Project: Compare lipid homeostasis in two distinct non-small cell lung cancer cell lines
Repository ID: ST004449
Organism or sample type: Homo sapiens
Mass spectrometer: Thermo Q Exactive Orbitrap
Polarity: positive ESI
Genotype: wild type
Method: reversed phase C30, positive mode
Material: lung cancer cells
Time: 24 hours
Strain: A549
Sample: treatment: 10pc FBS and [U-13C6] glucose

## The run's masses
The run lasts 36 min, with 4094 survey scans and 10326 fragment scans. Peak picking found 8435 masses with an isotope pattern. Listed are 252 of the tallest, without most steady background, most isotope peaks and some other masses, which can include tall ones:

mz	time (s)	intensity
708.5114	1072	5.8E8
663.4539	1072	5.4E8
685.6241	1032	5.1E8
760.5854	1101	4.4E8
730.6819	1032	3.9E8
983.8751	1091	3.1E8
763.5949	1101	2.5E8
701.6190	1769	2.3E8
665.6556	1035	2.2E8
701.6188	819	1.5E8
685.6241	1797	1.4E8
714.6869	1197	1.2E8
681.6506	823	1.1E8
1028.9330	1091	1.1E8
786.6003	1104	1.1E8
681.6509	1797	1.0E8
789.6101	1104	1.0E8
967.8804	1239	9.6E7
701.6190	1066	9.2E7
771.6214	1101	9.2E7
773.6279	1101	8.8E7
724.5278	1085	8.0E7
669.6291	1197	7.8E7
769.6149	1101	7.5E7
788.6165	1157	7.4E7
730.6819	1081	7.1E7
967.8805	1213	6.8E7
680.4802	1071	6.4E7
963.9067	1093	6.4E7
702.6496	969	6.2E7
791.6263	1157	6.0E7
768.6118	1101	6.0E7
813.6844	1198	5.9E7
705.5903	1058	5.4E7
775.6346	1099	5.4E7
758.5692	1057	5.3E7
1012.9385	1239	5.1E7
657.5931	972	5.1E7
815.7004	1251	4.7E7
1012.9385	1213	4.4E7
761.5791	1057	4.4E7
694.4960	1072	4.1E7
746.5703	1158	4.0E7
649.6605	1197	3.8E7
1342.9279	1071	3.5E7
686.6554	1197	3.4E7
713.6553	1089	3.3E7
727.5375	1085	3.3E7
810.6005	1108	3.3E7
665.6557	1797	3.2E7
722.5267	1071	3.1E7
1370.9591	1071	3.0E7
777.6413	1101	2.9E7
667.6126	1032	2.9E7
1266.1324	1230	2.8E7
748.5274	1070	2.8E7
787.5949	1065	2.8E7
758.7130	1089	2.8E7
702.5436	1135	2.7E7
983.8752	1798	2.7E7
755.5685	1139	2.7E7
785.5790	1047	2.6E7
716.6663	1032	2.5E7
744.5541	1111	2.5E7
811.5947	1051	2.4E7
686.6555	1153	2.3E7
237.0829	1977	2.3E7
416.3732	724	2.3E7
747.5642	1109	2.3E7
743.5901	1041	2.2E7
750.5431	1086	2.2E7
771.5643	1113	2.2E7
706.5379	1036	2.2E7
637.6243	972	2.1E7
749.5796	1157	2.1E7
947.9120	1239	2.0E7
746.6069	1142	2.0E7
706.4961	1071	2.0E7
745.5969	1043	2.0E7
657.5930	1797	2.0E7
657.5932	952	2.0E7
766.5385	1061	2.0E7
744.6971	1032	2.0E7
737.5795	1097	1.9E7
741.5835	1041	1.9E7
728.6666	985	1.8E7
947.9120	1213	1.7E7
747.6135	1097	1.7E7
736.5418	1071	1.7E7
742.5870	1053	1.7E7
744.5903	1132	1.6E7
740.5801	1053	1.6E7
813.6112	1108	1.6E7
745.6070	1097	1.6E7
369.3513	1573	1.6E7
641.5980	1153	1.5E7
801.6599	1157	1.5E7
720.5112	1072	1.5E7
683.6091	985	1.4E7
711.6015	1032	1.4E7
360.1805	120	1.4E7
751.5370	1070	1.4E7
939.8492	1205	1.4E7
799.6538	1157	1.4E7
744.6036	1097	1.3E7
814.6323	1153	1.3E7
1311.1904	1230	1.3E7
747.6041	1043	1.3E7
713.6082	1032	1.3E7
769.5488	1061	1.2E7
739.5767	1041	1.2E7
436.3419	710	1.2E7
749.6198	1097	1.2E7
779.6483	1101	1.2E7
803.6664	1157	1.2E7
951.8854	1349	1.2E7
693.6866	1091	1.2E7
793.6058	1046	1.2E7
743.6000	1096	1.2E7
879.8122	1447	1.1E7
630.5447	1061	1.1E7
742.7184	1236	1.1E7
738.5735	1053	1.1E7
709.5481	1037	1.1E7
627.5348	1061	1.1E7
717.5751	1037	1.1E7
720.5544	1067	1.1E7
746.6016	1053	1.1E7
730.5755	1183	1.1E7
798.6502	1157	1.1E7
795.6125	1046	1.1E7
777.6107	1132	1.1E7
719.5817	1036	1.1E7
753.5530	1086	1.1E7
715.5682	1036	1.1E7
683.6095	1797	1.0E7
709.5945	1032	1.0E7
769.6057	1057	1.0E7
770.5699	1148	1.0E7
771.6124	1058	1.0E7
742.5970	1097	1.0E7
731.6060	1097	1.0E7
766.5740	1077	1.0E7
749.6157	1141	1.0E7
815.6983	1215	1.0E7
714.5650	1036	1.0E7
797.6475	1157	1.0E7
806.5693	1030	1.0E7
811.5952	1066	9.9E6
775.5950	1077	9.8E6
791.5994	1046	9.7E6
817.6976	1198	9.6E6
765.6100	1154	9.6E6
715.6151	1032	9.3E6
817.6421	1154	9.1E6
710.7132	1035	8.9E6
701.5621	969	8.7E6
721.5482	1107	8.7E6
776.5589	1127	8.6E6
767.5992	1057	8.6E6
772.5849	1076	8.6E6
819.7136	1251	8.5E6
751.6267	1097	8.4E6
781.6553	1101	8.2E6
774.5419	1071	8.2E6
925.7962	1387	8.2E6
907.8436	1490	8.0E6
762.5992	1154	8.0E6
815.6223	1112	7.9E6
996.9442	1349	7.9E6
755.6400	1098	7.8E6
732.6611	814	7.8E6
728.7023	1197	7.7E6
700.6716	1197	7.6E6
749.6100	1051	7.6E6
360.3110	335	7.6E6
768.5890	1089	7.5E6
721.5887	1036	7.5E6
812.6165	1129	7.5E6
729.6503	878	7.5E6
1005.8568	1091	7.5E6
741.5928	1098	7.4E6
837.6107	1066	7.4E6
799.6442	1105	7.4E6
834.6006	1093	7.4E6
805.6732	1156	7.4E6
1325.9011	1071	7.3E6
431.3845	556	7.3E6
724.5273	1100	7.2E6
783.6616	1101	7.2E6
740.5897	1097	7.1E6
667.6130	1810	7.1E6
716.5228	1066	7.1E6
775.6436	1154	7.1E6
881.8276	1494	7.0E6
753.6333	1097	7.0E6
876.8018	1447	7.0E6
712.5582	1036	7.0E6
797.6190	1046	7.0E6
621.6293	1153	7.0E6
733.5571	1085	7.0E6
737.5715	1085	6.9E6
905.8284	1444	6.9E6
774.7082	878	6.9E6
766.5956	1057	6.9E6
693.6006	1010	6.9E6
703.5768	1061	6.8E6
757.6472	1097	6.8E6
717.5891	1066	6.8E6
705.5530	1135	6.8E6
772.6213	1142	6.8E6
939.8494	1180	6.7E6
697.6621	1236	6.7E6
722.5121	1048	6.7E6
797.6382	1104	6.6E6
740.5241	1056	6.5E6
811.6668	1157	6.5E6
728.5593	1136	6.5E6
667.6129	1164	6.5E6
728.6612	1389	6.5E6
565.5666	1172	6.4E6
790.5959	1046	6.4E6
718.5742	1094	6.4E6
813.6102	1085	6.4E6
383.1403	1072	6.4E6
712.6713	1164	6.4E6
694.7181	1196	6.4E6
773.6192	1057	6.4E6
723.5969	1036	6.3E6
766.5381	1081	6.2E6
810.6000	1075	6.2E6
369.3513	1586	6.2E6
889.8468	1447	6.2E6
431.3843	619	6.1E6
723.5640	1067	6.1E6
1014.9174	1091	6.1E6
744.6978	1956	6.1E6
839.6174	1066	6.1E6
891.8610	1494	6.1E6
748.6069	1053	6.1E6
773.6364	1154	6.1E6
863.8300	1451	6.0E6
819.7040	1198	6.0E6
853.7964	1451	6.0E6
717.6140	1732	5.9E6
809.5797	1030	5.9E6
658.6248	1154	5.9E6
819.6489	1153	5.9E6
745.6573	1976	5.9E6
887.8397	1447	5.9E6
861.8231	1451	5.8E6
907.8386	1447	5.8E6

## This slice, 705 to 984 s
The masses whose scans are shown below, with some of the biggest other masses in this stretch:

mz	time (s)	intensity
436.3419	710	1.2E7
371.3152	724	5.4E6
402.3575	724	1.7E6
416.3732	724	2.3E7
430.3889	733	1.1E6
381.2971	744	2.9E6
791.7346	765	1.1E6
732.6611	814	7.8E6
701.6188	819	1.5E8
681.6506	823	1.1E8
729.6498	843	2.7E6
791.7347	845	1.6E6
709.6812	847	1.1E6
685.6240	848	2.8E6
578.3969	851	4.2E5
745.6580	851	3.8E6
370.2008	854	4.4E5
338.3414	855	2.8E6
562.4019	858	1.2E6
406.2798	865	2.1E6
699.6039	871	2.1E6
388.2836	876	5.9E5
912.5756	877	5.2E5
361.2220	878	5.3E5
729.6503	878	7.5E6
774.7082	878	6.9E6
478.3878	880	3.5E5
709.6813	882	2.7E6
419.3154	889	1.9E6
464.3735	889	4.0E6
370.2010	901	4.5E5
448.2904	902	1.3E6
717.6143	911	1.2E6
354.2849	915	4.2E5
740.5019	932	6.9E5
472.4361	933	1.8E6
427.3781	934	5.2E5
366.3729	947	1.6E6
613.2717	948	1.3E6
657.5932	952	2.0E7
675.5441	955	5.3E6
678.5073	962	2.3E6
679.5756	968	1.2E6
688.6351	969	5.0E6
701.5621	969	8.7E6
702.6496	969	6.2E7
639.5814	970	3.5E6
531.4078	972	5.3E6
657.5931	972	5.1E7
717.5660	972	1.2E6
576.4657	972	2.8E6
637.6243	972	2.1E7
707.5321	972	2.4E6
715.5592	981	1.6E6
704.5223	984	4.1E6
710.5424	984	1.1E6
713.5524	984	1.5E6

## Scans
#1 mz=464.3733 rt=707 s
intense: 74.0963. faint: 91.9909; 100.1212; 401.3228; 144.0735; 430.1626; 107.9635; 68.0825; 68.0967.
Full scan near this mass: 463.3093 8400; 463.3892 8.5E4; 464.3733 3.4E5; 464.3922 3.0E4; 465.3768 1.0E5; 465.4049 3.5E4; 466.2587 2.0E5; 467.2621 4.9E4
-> Best ion formula, uncertain: C28H50NO4+. This scan alone may not settle the call.
Peaks: m/z 74.0963 C4H12N+

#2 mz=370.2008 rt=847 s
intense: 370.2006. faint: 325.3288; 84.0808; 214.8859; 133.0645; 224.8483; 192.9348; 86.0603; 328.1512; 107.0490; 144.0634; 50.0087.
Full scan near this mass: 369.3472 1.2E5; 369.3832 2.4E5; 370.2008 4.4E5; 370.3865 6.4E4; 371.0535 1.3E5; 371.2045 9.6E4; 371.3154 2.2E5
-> Best ion formula, uncertain: C22H28NO4+. This spectrum alone may not be enough to confirm it.

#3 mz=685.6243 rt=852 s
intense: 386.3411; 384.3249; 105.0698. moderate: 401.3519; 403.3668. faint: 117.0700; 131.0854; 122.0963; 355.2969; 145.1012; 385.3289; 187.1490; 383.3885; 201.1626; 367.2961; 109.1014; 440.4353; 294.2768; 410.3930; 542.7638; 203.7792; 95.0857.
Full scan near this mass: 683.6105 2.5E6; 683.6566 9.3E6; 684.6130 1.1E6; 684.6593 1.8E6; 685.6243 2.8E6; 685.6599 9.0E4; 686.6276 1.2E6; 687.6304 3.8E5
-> Best ion formula, uncertain: C44H81N2O3+.
Chance of each structure for C44H80N2O3 [M+H]+: 0.15 CCCCCCCCCCCCCCCCCC(=O)NCc1cccc(CNC(=O)CCCCCCCCCCC(O)CCCCCC)c1 | 0.04 CCCCCCCCCCCCCCCCCC(=O)NCc1ccc(CNC(=O)CCCCCCCCCCC(O)CCCCCC)cc1 (in silico) | 0.81 something else
Peaks: m/z 105.0698 C8H9+ | m/z 117.0700 C9H9+ | m/z 122.0963 C8H12N+ | m/z 131.0854 C10H11+ | m/z 145.1012 C11H13+ | m/z 187.1490 C14H19+ | m/z 355.2969 C20H39N2O3+ | m/z 383.3885 C25H51O2+ | m/z 384.3249 C26H42NO+ | m/z 386.3411 C26H44NO+ | m/z 401.3519 C26H45N2O+ | m/z 403.3668 C26H47N2O+

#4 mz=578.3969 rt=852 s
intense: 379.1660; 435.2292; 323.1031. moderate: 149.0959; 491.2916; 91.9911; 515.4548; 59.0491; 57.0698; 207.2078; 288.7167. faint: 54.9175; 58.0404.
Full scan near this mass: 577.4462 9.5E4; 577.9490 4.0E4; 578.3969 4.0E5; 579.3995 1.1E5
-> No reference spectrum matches. Formula: undetermined. Fragments with one fitting formula: 59.0491 C3H7O+, 57.0698 C4H9+.

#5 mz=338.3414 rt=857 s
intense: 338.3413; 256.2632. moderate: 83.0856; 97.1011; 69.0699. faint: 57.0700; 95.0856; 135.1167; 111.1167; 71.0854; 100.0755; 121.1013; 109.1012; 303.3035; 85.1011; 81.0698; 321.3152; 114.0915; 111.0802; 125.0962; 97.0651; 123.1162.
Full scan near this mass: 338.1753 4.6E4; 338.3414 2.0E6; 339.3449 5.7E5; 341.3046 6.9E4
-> Likely formula C22H43NO ([M+H]+, ion C22H44NO+).
Peaks: m/z 57.0700 C4H9+ | m/z 69.0699 C5H9+ | m/z 71.0854 C5H11+ | m/z 81.0698 C6H9+ | m/z 83.0856 C6H11+ | m/z 85.1011 C6H13+ | m/z 95.0856 C7H11+ | m/z 97.0651 C6H9O+ | m/z 97.1011 C7H13+ | m/z 100.0755 C5H10NO+ | m/z 109.1012 C8H13+ | m/z 111.0802 C7H11O+ | m/z 111.1167 C8H15+ | m/z 114.0915 C6H12NO+ | m/z 121.1013 C9H13+ | m/z 123.1162 C9H15+ | m/z 125.0962 C8H13O+ | m/z 135.1167 C10H15+ | m/z 256.2632 C16H34NO+ | m/z 303.3035 C22H39+ | m/z 321.3152 C22H41O+ | m/z 338.3413 C22H44NO+ precursor

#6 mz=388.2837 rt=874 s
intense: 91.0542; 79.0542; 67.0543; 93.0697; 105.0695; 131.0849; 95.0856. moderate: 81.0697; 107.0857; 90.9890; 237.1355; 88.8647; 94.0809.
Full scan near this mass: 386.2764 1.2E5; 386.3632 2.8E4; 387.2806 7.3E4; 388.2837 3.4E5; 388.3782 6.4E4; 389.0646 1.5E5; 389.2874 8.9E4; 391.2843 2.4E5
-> Best ion formula, uncertain: C24H38NO3+.
Peaks: m/z 67.0543 C5H7+ | m/z 79.0542 C6H7+ | m/z 81.0697 C6H9+ | m/z 91.0542 C7H7+ | m/z 93.0697 C7H9+ | m/z 95.0856 C7H11+ | m/z 105.0695 C8H9+ | m/z 107.0857 C8H11+ | m/z 131.0849 C10H11+ | m/z 237.1355 C13H19NO3+•

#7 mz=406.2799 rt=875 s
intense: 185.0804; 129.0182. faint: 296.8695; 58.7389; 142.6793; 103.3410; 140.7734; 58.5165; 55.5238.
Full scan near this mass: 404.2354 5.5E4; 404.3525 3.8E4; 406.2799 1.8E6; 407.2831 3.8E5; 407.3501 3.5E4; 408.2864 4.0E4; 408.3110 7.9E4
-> Likely formula C20H36O7 ([M+NH4]+, ion C20H40NO7+). Likely class: Carboxylic acids and derivatives. This scan alone may not settle the call.
Chance of each structure for C20H36O7 [M+NH4]+: 0.25 CCCCCCOC(=O)C(O)(CC(=O)OCCCC)CC(=O)OCCCC | 0.13 CCCCCCOC(=O)CC(O)(CC(=O)OCCCC)C(=O)OCCCC (in silico) | 0.03 tributyl 2-ethoxypropane-1,2,3-tricarboxylate, CCCCOC(=O)CC(CC(=O)OCCCC)(OCC)C(=O)OCCCC | 0.59 something else
Peaks: m/z 129.0182 C5H5O4+ | m/z 185.0804 C9H13O4+

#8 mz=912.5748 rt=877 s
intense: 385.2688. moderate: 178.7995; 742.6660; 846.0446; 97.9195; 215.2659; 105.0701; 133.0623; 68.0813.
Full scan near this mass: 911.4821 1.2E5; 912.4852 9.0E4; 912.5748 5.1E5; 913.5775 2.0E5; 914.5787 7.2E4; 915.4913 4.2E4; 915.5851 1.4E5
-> Best ion formula, uncertain: C52H83NO10P+. This scan alone may not settle the call. Much of the strong signal is not assigned to this ion.

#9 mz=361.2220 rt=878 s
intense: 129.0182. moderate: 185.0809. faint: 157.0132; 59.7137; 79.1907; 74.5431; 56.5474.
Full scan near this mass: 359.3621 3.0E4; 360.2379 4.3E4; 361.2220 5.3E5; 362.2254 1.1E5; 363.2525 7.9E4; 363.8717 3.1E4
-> [M+H]+ of C18H32O7: Tributyl citrate, CCCCOC(=O)CC(O)(CC(=O)OCCCC)C(=O)OCCCC, or an isomer much like it. Likely class: Carboxylic acids and derivatives.
Chance of each structure for C18H32O7 [M+H]+: 0.41 Tributyl citrate, CCCCOC(=O)CC(O)(CC(=O)OCCCC)C(=O)OCCCC | 0.05 tris(2-methylpropyl) 2-hydroxypropane-1,2,3-tricarboxylate, CC(C)COC(=O)CC(O)(CC(=O)OCC(C)C)C(=O)OCC(C)C | 0.54 something else
Peaks: m/z 129.0182 C5H5O4+ | m/z 157.0132 C6H5O5+ | m/z 185.0809 C9H13O4+

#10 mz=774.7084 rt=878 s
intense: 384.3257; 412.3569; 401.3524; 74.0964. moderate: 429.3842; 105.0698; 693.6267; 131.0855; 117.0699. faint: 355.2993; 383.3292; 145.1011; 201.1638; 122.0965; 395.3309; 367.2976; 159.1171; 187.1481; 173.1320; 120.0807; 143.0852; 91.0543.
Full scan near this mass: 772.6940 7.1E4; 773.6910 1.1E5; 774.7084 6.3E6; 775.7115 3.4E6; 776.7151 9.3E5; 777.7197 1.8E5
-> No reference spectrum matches. Formula: undetermined. Fragments with one fitting formula: 159.1171 C12H15+, 145.1011 C11H13+, 131.0855 C10H11+, 122.0965 C8H12N+, 117.0699 C9H9+, 105.0698 C8H9+, 74.0964 C4H12N+.

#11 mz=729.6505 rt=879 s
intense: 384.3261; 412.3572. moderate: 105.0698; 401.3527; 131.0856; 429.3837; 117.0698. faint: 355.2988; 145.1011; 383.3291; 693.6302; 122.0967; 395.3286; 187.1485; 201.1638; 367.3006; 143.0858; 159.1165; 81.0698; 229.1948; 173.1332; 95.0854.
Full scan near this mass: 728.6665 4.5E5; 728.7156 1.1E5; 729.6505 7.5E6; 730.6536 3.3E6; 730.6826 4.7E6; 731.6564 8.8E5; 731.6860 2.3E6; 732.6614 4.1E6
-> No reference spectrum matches. Candidate ion formulas, none certain: C46H85N2O4+ 0.37. Precursor loses 2 H2O to 693.6302. Fragments with one fitting formula: 145.1011 C11H13+, 131.0856 C10H11+, 122.0967 C8H12N+, 117.0698 C9H9+, 105.0698 C8H9+.

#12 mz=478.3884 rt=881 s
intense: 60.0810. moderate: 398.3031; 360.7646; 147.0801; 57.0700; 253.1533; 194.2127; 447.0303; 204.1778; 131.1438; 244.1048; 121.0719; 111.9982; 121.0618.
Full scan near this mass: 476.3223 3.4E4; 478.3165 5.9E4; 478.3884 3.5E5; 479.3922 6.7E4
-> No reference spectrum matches. Formula: undetermined. Fragments with one fitting formula: 131.1438 C8H19O+, 60.0810 C3H10N+, 57.0700 C4H9+.

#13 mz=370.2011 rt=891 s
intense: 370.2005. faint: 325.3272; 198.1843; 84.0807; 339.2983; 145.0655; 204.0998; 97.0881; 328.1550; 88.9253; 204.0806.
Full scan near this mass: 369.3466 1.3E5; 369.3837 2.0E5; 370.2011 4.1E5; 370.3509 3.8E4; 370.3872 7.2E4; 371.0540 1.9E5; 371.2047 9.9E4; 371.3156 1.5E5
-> Best ion formula, uncertain: C22H28NO4+. This spectrum alone may not be enough to confirm it.

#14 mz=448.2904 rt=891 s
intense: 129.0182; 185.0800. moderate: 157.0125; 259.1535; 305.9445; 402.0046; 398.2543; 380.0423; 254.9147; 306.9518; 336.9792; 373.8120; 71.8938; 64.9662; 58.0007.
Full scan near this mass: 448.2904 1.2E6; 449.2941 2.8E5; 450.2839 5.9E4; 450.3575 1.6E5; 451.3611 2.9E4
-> Best ion formula, uncertain: C22H42NO8+.
Peaks: m/z 129.0182 C5H5O4+ | m/z 157.0125 C6H5O5+ | m/z 185.0800 C9H13O4+ | m/z 259.1535 C13H23O5+ | m/z 398.2543 C21H36NO6+

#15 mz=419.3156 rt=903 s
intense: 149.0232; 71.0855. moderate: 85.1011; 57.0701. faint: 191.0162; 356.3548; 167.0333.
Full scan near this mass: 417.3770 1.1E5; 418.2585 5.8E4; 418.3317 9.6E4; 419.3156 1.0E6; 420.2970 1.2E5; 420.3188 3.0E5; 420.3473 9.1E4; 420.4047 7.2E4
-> Level 4: C26H42O4 | [M+H]+.
Peaks: m/z 57.0701 C4H9+ | m/z 71.0855 C5H11+ | m/z 85.1011 C6H13+ | m/z 149.0232 C8H5O3+

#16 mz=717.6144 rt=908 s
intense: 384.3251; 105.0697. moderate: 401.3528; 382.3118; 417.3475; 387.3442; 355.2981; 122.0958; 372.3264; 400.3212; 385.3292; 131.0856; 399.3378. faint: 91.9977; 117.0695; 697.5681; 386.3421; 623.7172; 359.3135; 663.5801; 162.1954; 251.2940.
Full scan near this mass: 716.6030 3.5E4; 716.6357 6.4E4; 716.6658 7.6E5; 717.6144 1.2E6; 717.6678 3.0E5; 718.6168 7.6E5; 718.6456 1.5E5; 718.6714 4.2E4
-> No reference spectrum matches. Candidate ion formulas, none certain: C44H81N2O5+ 0.16. Fragments with one fitting formula: 131.0856 C10H11+, 122.0958 C8H12N+, 117.0695 C9H9+, 105.0697 C8H9+.

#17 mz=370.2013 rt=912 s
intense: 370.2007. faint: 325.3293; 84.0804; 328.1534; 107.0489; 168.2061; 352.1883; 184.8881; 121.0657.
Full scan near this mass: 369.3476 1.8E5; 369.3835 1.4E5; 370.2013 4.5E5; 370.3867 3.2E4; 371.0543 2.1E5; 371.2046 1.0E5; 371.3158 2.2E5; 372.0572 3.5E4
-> Best ion formula, uncertain: C22H28NO4+. This scan alone may not settle the call.
Peaks: m/z 84.0804 C5H10N+ | m/z 107.0489 C7H7O+ | m/z 328.1534 C19H22NO4+ | m/z 352.1883 C22H26NO3+ | m/z 370.2007 C22H28NO4+ precursor

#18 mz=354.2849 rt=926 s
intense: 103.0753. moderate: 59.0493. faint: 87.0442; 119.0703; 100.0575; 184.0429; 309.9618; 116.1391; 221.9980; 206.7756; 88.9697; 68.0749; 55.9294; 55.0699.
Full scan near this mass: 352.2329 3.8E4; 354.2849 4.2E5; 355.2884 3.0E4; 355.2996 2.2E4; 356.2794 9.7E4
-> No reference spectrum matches. Formula: undetermined. Fragments with one fitting formula: 119.0703 C5H11O3+, 87.0442 C4H7O2+, 59.0493 C3H7O+.

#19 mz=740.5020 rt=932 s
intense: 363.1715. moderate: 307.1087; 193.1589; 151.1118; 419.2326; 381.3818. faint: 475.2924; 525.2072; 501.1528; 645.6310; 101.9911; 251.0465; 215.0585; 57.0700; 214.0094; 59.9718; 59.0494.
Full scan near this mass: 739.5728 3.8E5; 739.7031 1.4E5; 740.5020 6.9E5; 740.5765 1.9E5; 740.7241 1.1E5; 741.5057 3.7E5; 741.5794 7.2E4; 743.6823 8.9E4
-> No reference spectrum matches. Formula: undetermined. Fragments with one fitting formula: 151.1118 C10H15O+, 59.0494 C3H7O+, 57.0700 C4H9+.

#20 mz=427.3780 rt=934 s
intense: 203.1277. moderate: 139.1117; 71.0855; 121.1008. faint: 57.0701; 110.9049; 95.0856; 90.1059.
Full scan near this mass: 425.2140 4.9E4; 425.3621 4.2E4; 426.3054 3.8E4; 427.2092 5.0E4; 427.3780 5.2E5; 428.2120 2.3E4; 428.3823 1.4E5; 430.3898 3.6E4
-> Likely formula C26H50O4 ([M+H]+, ion C26H51O4+).
Peaks: m/z 57.0701 C4H9+ | m/z 71.0855 C5H11+ | m/z 95.0856 C7H11+ | m/z 121.1008 C9H13+ | m/z 139.1117 C9H15O+ | m/z 203.1277 C10H19O4+

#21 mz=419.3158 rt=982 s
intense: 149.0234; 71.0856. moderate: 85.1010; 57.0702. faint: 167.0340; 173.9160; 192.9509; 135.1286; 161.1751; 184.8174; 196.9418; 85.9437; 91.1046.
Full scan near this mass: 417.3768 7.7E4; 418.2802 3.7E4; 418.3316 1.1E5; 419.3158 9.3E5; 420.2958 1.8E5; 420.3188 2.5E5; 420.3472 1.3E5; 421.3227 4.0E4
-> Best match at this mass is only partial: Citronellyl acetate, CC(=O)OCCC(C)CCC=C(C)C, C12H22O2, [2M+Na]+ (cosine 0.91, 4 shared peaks). Candidate ion formulas, none certain: C26H43O4+ 0.84. If C26H43O4+: fragment formulas: 167.0340 C8H7O4+, 149.0234 C8H5O3+, 85.1010 C6H13+, 71.0856 C5H11+, 57.0702 C4H9+.

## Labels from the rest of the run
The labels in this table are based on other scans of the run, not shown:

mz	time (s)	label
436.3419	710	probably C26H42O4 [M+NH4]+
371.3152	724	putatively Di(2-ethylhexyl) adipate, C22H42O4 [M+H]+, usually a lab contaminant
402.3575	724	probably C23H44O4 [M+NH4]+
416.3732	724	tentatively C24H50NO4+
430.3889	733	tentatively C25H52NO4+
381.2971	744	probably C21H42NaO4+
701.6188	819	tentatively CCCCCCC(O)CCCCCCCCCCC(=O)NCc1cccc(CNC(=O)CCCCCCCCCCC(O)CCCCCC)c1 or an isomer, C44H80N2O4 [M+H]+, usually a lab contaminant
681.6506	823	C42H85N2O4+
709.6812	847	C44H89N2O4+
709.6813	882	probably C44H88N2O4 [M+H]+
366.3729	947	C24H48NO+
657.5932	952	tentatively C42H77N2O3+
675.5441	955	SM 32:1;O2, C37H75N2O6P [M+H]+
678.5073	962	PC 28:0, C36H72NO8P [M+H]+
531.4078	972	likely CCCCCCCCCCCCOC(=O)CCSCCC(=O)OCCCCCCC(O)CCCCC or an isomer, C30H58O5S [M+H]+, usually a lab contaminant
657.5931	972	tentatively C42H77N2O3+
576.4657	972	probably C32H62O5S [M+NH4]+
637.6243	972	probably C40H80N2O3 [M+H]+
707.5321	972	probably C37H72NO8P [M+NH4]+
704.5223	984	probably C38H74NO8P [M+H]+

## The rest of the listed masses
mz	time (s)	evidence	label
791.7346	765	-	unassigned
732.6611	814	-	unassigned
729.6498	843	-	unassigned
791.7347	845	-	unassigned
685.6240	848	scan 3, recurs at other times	tentatively C44H81N2O3+ (perhaps background, or a peak's tail)
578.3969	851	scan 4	unassigned
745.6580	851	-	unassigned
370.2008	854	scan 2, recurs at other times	tentatively C22H28NO4+ (perhaps background, or a peak's tail)
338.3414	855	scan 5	probably C22H43NO [M+H]+
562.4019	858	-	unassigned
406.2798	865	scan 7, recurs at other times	probably C20H36O7 [M+NH4]+ (perhaps background, or a peak's tail)
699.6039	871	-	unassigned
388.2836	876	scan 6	tentatively C24H38NO3+
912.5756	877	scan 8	tentatively C52H83NO10P+ (the spectrum may be mixed)
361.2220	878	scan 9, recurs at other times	Tributyl citrate or an isomer, C18H32O7 [M+H]+, usually a lab contaminant (perhaps background, or a peak's tail)
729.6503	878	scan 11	unassigned
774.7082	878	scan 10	unassigned
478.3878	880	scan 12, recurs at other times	unassigned (perhaps background, or a peak's tail)
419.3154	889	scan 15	probably C26H42O4 [M+H]+
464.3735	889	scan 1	tentatively C28H50NO4+
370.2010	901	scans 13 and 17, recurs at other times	tentatively C22H28NO4+ (perhaps background, or a peak's tail)
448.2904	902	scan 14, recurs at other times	tentatively C22H42NO8+ (perhaps background, or a peak's tail)
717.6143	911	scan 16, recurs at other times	unassigned (perhaps background, or a peak's tail)
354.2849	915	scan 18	unassigned
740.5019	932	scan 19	unassigned
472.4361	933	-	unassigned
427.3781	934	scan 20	probably C26H50O4 [M+H]+
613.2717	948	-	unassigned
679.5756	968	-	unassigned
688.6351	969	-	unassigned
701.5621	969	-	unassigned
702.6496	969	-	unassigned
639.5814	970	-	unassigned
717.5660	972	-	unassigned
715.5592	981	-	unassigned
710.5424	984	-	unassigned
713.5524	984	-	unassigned